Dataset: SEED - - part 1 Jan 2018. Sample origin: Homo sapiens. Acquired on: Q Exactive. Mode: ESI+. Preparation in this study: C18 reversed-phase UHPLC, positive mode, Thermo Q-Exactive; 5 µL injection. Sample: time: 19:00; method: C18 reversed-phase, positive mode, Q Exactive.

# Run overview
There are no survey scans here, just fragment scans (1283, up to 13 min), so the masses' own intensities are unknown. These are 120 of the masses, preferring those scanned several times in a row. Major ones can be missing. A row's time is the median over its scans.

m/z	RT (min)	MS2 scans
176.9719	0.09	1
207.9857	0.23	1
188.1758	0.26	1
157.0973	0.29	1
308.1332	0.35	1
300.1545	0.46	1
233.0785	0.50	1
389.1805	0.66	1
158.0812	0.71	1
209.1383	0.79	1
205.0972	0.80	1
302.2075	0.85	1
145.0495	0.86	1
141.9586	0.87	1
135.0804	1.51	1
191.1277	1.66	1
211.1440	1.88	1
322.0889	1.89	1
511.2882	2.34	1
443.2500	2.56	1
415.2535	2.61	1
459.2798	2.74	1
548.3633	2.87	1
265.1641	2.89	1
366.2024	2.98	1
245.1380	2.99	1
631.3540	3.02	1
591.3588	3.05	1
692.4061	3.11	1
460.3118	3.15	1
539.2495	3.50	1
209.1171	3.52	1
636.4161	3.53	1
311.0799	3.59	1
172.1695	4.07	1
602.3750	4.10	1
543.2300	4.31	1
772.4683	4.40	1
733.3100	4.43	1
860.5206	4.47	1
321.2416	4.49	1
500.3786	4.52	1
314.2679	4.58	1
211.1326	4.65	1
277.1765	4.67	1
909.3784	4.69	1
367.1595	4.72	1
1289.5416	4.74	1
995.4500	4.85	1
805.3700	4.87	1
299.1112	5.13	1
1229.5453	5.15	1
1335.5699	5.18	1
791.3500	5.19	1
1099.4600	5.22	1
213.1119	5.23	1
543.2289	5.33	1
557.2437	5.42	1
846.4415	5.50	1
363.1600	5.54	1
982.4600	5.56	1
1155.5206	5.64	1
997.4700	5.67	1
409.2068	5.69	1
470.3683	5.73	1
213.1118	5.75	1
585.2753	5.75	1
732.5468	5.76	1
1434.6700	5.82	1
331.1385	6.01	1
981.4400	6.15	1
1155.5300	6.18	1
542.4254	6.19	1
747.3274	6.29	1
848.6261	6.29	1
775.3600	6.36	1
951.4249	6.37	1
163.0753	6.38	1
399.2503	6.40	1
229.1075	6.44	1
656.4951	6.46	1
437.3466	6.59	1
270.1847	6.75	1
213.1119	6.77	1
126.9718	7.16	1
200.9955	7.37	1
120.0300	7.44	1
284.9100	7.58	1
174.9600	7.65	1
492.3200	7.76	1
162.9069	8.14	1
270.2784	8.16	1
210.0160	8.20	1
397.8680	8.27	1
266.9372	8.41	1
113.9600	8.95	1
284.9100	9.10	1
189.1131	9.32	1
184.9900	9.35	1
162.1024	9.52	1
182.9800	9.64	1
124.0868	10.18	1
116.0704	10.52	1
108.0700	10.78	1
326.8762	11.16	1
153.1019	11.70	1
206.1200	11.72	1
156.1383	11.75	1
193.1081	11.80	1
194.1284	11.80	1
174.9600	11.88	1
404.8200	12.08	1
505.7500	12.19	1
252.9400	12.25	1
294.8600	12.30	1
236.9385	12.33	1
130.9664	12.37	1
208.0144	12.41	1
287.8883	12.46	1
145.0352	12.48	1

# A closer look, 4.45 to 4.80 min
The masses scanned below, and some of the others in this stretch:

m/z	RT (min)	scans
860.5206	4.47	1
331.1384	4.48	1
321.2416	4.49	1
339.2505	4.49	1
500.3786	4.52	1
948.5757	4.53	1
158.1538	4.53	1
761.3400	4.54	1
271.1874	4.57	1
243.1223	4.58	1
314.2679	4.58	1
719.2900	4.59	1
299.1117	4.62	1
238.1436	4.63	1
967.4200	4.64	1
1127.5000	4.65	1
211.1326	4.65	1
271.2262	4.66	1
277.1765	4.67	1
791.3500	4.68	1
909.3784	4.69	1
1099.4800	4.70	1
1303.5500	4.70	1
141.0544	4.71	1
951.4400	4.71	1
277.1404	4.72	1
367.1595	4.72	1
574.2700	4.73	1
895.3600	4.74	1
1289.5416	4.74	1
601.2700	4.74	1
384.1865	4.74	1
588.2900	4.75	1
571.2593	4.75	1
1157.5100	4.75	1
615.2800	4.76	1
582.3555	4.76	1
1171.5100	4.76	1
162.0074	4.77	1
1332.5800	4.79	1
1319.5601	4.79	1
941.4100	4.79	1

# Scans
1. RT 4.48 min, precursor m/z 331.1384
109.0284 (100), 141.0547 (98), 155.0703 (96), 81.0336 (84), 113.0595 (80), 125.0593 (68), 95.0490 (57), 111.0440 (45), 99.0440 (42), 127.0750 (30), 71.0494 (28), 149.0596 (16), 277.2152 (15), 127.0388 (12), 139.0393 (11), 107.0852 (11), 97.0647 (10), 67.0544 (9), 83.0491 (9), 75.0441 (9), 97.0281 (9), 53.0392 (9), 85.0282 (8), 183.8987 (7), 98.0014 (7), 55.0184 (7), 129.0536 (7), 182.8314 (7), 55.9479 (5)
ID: Ion formula probably C15H23O8+. (p = 0.59).
Peak assignments:
53.0392 C4H5+
55.0184 C3H3O+
67.0544 C5H7+
71.0494 C4H7O+
75.0441 C3H7O2+
81.0336 C5H5O+
83.0491 C5H7O+
85.0282 C4H5O2+
95.0490 C6H7O+
97.0281 C5H5O2+
97.0647 C6H9O+
99.0440 C5H7O2+
107.0852 C8H11+
109.0284 C6H5O2+
111.0440 C6H7O2+
113.0595 C6H9O2+
125.0593 C7H9O2+
127.0388 C6H7O3+
127.0750 C7H11O2+
129.0536 C6H9O3+
139.0393 C7H7O3+
141.0547 C7H9O3+
149.0596 C9H9O2+
155.0703 C8H11O3+

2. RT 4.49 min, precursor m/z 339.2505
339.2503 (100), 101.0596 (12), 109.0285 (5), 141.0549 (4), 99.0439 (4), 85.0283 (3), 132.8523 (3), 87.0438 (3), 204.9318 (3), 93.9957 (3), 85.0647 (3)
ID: Ion formula probably C18H36NaO4+. (p = 0.66).
Peak assignments:
85.0283 C4H5O2+
85.0647 C5H9O+
87.0438 C4H7O2+
99.0439 C5H7O2+
101.0596 C5H9O2+
339.2503 precursor
Possible structures for C18H36O4 [M+Na]+ (probability):
9,10-Dihydroxystearic acid, CCCCCCCCC(O)C(O)CCCCCCCC(=O)O 0.28
2-(2-dodecoxyethoxy)ethyl acetate, CCCCCCCCCCCCOCCOCCOC(C)=O 0.04
something else 0.68

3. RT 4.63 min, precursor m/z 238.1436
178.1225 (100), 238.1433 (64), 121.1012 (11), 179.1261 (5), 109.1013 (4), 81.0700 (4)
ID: Ion C13H20NO3+, likely [M+H]+ of C13H19NO3; structure open. (p = 0.74).
Peak assignments:
81.0700 C6H9+
109.1013 C8H13+
121.1012 C9H13+
178.1225 C11H16NO+
238.1433 precursor

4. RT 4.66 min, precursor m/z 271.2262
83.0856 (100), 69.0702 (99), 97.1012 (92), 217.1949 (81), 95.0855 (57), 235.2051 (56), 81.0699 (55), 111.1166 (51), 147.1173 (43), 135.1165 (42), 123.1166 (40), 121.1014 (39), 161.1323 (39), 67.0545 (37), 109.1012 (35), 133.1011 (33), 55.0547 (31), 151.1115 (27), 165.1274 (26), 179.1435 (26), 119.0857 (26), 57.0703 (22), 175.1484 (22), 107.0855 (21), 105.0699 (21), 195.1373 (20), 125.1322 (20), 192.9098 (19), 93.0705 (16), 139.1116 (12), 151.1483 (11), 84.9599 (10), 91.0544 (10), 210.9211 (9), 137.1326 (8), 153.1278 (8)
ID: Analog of 16-hydroxypalmitic acid (O=C(O)CCCCCCCCCCCCCCCO); mass difference -2.0157, -H2. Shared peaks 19, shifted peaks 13. Formula C16H30O3, [M+H]+. Reads as two fewer hydrogens (one more ring or double bond). The link is tentative.
Peak assignments:
55.0547 C4H7+
57.0703 C4H9+
67.0545 C5H7+
69.0702 C5H9+
81.0699 C6H9+
83.0856 C6H11+
91.0544 C7H7+
93.0705 C7H9+
95.0855 C7H11+
97.1012 C7H13+
105.0699 C8H9+
107.0855 C8H11+
109.1012 C8H13+
111.1166 C8H15+
119.0857 C9H11+
121.1014 C9H13+
123.1166 C9H15+
125.1322 C9H17+
133.1011 C10H13+
135.1165 C10H15+
137.1326 C10H17+
139.1116 C9H15O+
147.1173 C11H15+
153.1278 C10H17O+
175.1484 C13H19+
217.1949 C16H25+
235.2051 C16H27O+

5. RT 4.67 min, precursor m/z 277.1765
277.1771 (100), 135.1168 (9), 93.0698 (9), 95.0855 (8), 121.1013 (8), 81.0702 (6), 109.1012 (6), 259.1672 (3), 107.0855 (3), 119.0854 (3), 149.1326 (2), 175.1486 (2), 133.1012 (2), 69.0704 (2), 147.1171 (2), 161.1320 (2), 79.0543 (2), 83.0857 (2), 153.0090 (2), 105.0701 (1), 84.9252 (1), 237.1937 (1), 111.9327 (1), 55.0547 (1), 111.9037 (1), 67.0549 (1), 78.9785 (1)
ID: Ion formula probably C15H26NaO3+. (p = 0.67).
Peak assignments:
55.0547 C4H7+
67.0549 C5H7+
69.0704 C5H9+
78.9785 C2NaO2+
79.0543 C6H7+
81.0702 C6H9+
83.0857 C6H11+
93.0698 C7H9+
95.0855 C7H11+
105.0701 C8H9+
107.0855 C8H11+
109.1012 C8H13+
119.0854 C9H11+
121.1013 C9H13+
133.1012 C10H13+
135.1168 C10H15+
147.1171 C11H15+
149.1326 C11H17+
161.1320 C12H17+
175.1486 C13H19+
259.1672 C15H24NaO2+
277.1771 precursor

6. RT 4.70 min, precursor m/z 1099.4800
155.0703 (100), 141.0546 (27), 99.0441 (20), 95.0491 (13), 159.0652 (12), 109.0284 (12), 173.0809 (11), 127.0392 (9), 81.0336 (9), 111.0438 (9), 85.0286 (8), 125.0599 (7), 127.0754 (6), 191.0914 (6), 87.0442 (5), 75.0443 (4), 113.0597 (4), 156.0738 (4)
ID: Ion formula probably C49H79O27+. (p = 0.58). Likely class: Prenol lipids.
Peak assignments:
75.0443 C3H7O2+
81.0336 C5H5O+
85.0286 C4H5O2+
87.0442 C4H7O2+
95.0491 C6H7O+
99.0441 C5H7O2+
109.0284 C6H5O2+
111.0438 C6H7O2+
113.0597 C6H9O2+
125.0599 C7H9O2+
127.0392 C6H7O3+
127.0754 C7H11O2+
141.0546 C7H9O3+
155.0703 C8H11O3+
159.0652 C7H11O4+
173.0809 C8H13O4+
191.0914 C8H15O5+
Possible structures for C49H78O27 [M+H]+ (probability):
C=C1CC23CCC4C(C)(C(=O)OC5OC(CO)C(O)C(O)C5OC5OCC(O)C(O)C5O)CCCC4(C)C2CCC1(OC1OC(CO)C(O)C(OC2OC(CO)C(O)C(O)C2O)C1OC1OC(CO)C(O)C(O)C1O)C3 0.21
C=C1CC23CCC4C(C)(C(=O)OC5OC(CO)C(O)C(O)C5OC5OCC(O)C(O)C5O)CCCC4(C)C2CC1C(OC1OC(CO)C(O)C(OC2OC(CO)C(O)C(O)C2O)C1OC1OC(CO)C(O)C(O)C1O)C3 0.07
C=C1CC23CCC4C(C)(C(=O)OC5OC(CO)C(OC6OC(CO)C(O)C(O)C6O)C(O)C5OC5OCC(O)C(O)C5O)CCCC4(C)C2CCC1(OC1OC(CO)C(O)C(O)C1OC1OC(CO)C(O)C(O)C1O)C3 0.06
C=C1CC23CCC4C(C)(C(=O)OC(O)C(OC5OCC(O)C(O)C5O)=C(O)C(O)CCO)CCCC4(C)C2CCC1(OC1OC(CO)C(O)C(OC2OC(CO)C(O)C(O)C2O)C1OC(O)C(O)=C(O)C(O)CCO)C3 0.05
C=C1CC23CCC4C(C)(C(=O)OC5OC(CO)C(O)C(OC6OC(CO)C(O)C(O)C6O)C5OC5OCC(O)C(O)C5O)CCCC4(C)C2CCC1(OC1OC(CO)C(O)C(O)C1OC1OC(CO)C(O)C(O)C1O)C3 0.05
something else 0.56

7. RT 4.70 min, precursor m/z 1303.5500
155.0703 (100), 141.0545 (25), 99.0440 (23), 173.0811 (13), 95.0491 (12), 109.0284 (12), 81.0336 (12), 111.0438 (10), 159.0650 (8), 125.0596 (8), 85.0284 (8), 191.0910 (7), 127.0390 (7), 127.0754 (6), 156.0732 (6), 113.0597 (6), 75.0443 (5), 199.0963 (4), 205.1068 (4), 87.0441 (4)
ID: Small ions: 155.0703 C8H11O3+, 141.0545 C7H9O3+, 127.0754 C7H11O2+, 127.0390 C6H7O3+, 125.0596 C7H9O2+, 113.0597 C6H9O2+, 109.0284 C6H5O2+, 99.0440 C5H7O2+, 95.0491 C6H7O+, 85.0284 C4H5O2+, 81.0336 C5H5O+. No formula scored well. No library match.

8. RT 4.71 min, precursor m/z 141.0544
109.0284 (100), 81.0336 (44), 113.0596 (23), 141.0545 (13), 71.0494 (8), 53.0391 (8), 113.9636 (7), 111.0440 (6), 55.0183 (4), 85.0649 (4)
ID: Ion formula C7H9O3+; adduct and structure open. (p = 1.00).
Peak assignments:
53.0391 C4H5+
55.0183 C3H3O+
71.0494 C4H7O+
81.0336 C5H5O+
85.0649 C5H9O+
109.0284 C6H5O2+
111.0440 C6H7O2+
113.0596 C6H9O2+
141.0545 precursor

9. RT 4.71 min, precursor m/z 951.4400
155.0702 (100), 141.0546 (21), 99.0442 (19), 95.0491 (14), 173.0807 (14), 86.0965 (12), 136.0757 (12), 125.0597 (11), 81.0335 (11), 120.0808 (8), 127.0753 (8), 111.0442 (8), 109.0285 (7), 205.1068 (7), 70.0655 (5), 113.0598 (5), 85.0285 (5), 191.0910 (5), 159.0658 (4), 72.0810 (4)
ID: Small ions: 155.0702 C8H11O3+, 141.0546 C7H9O3+, 136.0757 C8H10NO+, 127.0753 C7H11O2+, 125.0597 C7H9O2+, 120.0808 C8H10N+, 111.0442 C6H7O2+, 109.0285 C6H5O2+, 99.0442 C5H7O2+, 95.0491 C6H7O+, 86.0965 C5H12N+, 81.0335 C5H5O+, 70.0655 C4H8N+. No formula scored well. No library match.

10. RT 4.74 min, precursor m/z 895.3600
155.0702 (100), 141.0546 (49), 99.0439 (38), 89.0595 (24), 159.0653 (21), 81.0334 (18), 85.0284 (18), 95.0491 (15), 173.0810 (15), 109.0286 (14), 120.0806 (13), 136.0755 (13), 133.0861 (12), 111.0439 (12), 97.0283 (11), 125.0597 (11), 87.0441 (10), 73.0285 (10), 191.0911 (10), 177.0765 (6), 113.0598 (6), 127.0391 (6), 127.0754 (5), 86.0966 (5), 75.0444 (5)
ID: Small ions: 159.0653 C7H11O4+, 155.0702 C8H11O3+, 141.0546 C7H9O3+, 136.0755 C8H10NO+, 133.0861 C6H13O3+, 127.0754 C7H11O2+, 127.0391 C6H7O3+, 125.0597 C7H9O2+, 120.0806 C8H10N+, 113.0598 C6H9O2+, 111.0439 C6H7O2+, 109.0286 C6H5O2+, 99.0439 C5H7O2+, 97.0283 C5H5O2+, 95.0491 C6H7O+, 89.0595 C4H9O2+, 87.0441 C4H7O2+, 86.0966 C5H12N+, 85.0284 C4H5O2+, 81.0334 C5H5O+, 73.0285 C3H5O2+. No formula scored well. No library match.

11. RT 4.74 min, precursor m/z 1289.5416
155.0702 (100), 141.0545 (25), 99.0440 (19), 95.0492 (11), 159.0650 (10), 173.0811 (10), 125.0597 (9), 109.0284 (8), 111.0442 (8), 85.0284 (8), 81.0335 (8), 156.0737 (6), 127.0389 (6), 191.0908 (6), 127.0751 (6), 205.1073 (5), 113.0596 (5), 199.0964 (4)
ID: Small ions: 155.0702 C8H11O3+, 141.0545 C7H9O3+, 127.0389 C6H7O3+, 125.0597 C7H9O2+, 111.0442 C6H7O2+, 109.0284 C6H5O2+, 99.0440 C5H7O2+, 95.0492 C6H7O+, 85.0284 C4H5O2+, 81.0335 C5H5O+. No formula scored well. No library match.

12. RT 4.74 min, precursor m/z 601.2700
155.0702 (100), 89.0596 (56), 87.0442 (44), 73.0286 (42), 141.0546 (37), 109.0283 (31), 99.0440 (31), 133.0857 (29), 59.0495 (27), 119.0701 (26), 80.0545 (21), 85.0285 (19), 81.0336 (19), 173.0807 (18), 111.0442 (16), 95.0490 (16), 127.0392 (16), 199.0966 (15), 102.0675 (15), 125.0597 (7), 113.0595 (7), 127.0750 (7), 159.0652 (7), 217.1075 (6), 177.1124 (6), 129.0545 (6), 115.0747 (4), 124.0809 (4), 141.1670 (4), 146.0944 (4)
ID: Ion formula probably C25H45O16+. (p = 0.64).
Peak assignments:
59.0495 C3H7O+
73.0286 C3H5O2+
81.0336 C5H5O+
85.0285 C4H5O2+
87.0442 C4H7O2+
89.0596 C4H9O2+
95.0490 C6H7O+
99.0440 C5H7O2+
109.0283 C6H5O2+
111.0442 C6H7O2+
113.0595 C6H9O2+
115.0747 C6H11O2+
119.0701 C5H11O3+
125.0597 C7H9O2+
127.0392 C6H7O3+
127.0750 C7H11O2+
129.0545 C6H9O3+
133.0857 C6H13O3+
141.0546 C7H9O3+
155.0702 C8H11O3+
159.0652 C7H11O4+
173.0807 C8H13O4+
177.1124 C8H17O4+
199.0966 C10H15O4+
217.1075 C10H17O5+

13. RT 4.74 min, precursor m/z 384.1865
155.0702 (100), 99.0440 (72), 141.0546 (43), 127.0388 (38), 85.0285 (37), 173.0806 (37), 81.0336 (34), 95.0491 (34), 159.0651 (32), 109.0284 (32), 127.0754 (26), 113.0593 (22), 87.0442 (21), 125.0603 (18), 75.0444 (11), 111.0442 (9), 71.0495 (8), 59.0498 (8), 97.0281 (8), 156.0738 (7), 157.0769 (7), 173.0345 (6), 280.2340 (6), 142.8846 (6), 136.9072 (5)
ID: Ion C15H30NO10+, likely [M+NH4]+ of C15H26O10; structure open. (p = 0.86).
Peak assignments:
59.0498 C3H7O+
71.0495 C4H7O+
75.0444 C3H7O2+
81.0336 C5H5O+
85.0285 C4H5O2+
87.0442 C4H7O2+
95.0491 C6H7O+
97.0281 C5H5O2+
99.0440 C5H7O2+
109.0284 C6H5O2+
111.0442 C6H7O2+
113.0593 C6H9O2+
125.0603 C7H9O2+
127.0388 C6H7O3+
127.0754 C7H11O2+
141.0546 C7H9O3+
155.0702 C8H11O3+
159.0651 C7H11O4+
173.0806 C8H13O4+

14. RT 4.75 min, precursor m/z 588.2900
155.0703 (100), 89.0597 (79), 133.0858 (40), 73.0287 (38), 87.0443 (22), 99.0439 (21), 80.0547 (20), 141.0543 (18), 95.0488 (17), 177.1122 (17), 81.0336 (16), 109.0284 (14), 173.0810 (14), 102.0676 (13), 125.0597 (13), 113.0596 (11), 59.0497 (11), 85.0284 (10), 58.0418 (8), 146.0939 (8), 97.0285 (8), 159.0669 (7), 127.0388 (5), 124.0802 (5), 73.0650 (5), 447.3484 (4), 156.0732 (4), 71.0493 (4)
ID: Small ions: 155.0703 C8H11O3+, 133.0858 C6H13O3+, 125.0597 C7H9O2+, 113.0596 C6H9O2+, 109.0284 C6H5O2+, 99.0439 C5H7O2+, 97.0285 C5H5O2+, 89.0597 C4H9O2+, 87.0443 C4H7O2+, 85.0284 C4H5O2+, 81.0336 C5H5O+, 73.0287 C3H5O2+, 59.0497 C3H7O+. No formula scored well. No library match.

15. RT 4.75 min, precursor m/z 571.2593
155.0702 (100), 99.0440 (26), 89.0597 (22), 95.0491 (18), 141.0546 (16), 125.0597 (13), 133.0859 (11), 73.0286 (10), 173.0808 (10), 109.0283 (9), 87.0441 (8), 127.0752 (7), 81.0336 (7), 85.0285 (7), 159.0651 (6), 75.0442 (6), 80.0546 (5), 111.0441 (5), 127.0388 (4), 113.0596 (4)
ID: Ion formula probably C24H43O15+. (p = 0.82).
Peak assignments:
73.0286 C3H5O2+
75.0442 C3H7O2+
81.0336 C5H5O+
85.0285 C4H5O2+
87.0441 C4H7O2+
89.0597 C4H9O2+
95.0491 C6H7O+
99.0440 C5H7O2+
109.0283 C6H5O2+
111.0441 C6H7O2+
113.0596 C6H9O2+
125.0597 C7H9O2+
127.0388 C6H7O3+
127.0752 C7H11O2+
133.0859 C6H13O3+
141.0546 C7H9O3+
155.0702 C8H11O3+
159.0651 C7H11O4+
173.0808 C8H13O4+

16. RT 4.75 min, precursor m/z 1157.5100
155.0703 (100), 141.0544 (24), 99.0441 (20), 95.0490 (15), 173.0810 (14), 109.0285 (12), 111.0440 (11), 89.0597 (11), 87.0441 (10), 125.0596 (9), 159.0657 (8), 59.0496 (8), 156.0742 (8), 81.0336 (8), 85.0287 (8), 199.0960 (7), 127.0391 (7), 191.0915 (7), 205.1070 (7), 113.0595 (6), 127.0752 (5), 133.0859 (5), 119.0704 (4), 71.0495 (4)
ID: Small ions: 155.0703 C8H11O3+, 141.0544 C7H9O3+, 127.0752 C7H11O2+, 127.0391 C6H7O3+, 125.0596 C7H9O2+, 113.0595 C6H9O2+, 111.0440 C6H7O2+, 109.0285 C6H5O2+, 99.0441 C5H7O2+, 95.0490 C6H7O+, 89.0597 C4H9O2+, 87.0441 C4H7O2+, 85.0287 C4H5O2+, 81.0336 C5H5O+, 59.0496 C3H7O+. No formula scored well. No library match.

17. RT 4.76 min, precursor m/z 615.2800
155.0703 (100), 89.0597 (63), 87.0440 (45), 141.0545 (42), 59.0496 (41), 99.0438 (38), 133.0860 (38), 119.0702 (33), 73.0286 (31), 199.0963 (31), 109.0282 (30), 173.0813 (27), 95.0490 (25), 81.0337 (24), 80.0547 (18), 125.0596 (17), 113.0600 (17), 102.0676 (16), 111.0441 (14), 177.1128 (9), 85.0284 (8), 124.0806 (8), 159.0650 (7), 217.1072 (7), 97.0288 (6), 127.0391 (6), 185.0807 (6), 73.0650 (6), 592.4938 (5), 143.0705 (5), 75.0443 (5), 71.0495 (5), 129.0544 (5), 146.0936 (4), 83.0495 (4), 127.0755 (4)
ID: Ion formula probably C26H43N6O9S+. This spectrum alone may not be enough to confirm it. (p = 0.52).
Peak assignments:
59.0496 C3H7O+
71.0495 C4H7O+
73.0286 C3H5O2+
73.0650 C4H9O+
75.0443 C3H7O2+
81.0337 C5H5O+
83.0495 C5H7O+
85.0284 C4H5O2+
87.0440 C4H7O2+
89.0597 C4H9O2+
95.0490 C6H7O+
97.0288 C5H5O2+
99.0438 C5H7O2+
109.0282 C6H5O2+
111.0441 C6H7O2+
113.0600 C6H9O2+
119.0702 C5H11O3+
125.0596 C7H9O2+
127.0391 C6H7O3+
127.0755 C7H11O2+
129.0544 C6H9O3+
133.0860 C6H13O3+
141.0545 C7H9O3+
143.0705 C7H11O3+
159.0650 C7H11O4+
217.1072 C10H17O5+
Possible structures for C26H42N6O9S [M+H]+ (probability):
CSCCC(NC(=O)C1CCCN1C(=O)C(CCC(=O)O)NC(=O)C(CCCCN)NC(=O)C1CCC(=O)N1)C(=O)O (in silico) 0.10
something else 0.90

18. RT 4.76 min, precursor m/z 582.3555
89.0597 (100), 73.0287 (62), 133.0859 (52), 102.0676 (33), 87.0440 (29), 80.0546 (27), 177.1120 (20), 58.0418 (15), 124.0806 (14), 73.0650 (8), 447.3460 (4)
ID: Ranked ion formulas (unconfirmed): C31H53NO7P+, score 0.61. The first would be C31H52NO7P as [M+H]+. Assuming C31H53NO7P+: assigned product ions: 447.3460 C28H47O4+, 87.0440 C4H7O2+, 73.0650 C4H9O+, 73.0287 C3H5O2+. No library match.

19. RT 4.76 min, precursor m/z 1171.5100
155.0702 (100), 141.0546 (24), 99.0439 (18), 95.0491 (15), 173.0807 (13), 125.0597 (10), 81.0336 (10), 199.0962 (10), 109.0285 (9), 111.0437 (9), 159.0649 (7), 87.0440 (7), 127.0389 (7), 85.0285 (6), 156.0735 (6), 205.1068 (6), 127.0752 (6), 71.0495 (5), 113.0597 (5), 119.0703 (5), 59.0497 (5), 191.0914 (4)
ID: Small ions: 155.0702 C8H11O3+, 141.0546 C7H9O3+, 127.0752 C7H11O2+, 127.0389 C6H7O3+, 125.0597 C7H9O2+, 119.0703 C5H11O3+, 113.0597 C6H9O2+, 109.0285 C6H5O2+, 99.0439 C5H7O2+, 95.0491 C6H7O+, 87.0440 C4H7O2+, 85.0285 C4H5O2+, 81.0336 C5H5O+, 71.0495 C4H7O+. No formula scored well. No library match.

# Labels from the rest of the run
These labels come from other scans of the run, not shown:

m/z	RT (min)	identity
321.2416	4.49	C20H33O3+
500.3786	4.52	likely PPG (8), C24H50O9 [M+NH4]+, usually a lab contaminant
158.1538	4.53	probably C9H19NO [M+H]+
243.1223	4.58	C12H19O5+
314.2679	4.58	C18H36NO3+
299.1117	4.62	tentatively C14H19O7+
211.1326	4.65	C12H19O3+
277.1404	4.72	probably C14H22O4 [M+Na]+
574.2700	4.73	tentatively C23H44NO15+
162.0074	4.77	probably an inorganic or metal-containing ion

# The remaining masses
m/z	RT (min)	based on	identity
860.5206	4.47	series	probably an ethoxylated polymer, in a series 44.026 Da apart in neutral mass
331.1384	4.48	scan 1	tentatively C15H23O8+
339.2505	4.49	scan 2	tentatively C18H36NaO4+
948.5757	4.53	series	probably an ethoxylated polymer, in a series 44.026 Da apart in neutral mass
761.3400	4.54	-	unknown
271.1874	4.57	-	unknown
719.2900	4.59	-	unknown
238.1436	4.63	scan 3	probably C13H19NO3 [M+H]+
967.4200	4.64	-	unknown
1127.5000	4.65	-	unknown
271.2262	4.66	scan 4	probably C16H30O3 [M+H]+
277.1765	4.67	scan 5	tentatively C15H26NaO3+
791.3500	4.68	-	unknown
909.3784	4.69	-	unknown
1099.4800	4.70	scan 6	tentatively C49H79O27+
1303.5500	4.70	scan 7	unknown
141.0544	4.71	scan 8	C7H9O3+
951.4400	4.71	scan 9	unknown
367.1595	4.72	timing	probably [M+H]+ of the molecule that gives 384.1865 (C15H26O10)
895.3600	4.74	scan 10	unknown
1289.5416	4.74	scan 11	unknown
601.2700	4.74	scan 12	tentatively C25H45O16+
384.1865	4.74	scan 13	probably C15H26O10 [M+NH4]+
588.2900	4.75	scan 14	unknown
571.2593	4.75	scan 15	tentatively C24H43O15+
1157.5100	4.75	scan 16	unknown
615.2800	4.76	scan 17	tentatively C26H43N6O9S+
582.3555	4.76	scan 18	unknown
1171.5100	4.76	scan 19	unknown
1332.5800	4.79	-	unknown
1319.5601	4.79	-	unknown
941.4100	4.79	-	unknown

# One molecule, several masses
- At 4.74 min, 2 masses probably come from one molecule, C15H26O10: 384.1865 [M+NH4]+ and 367.1595 [M+H]+.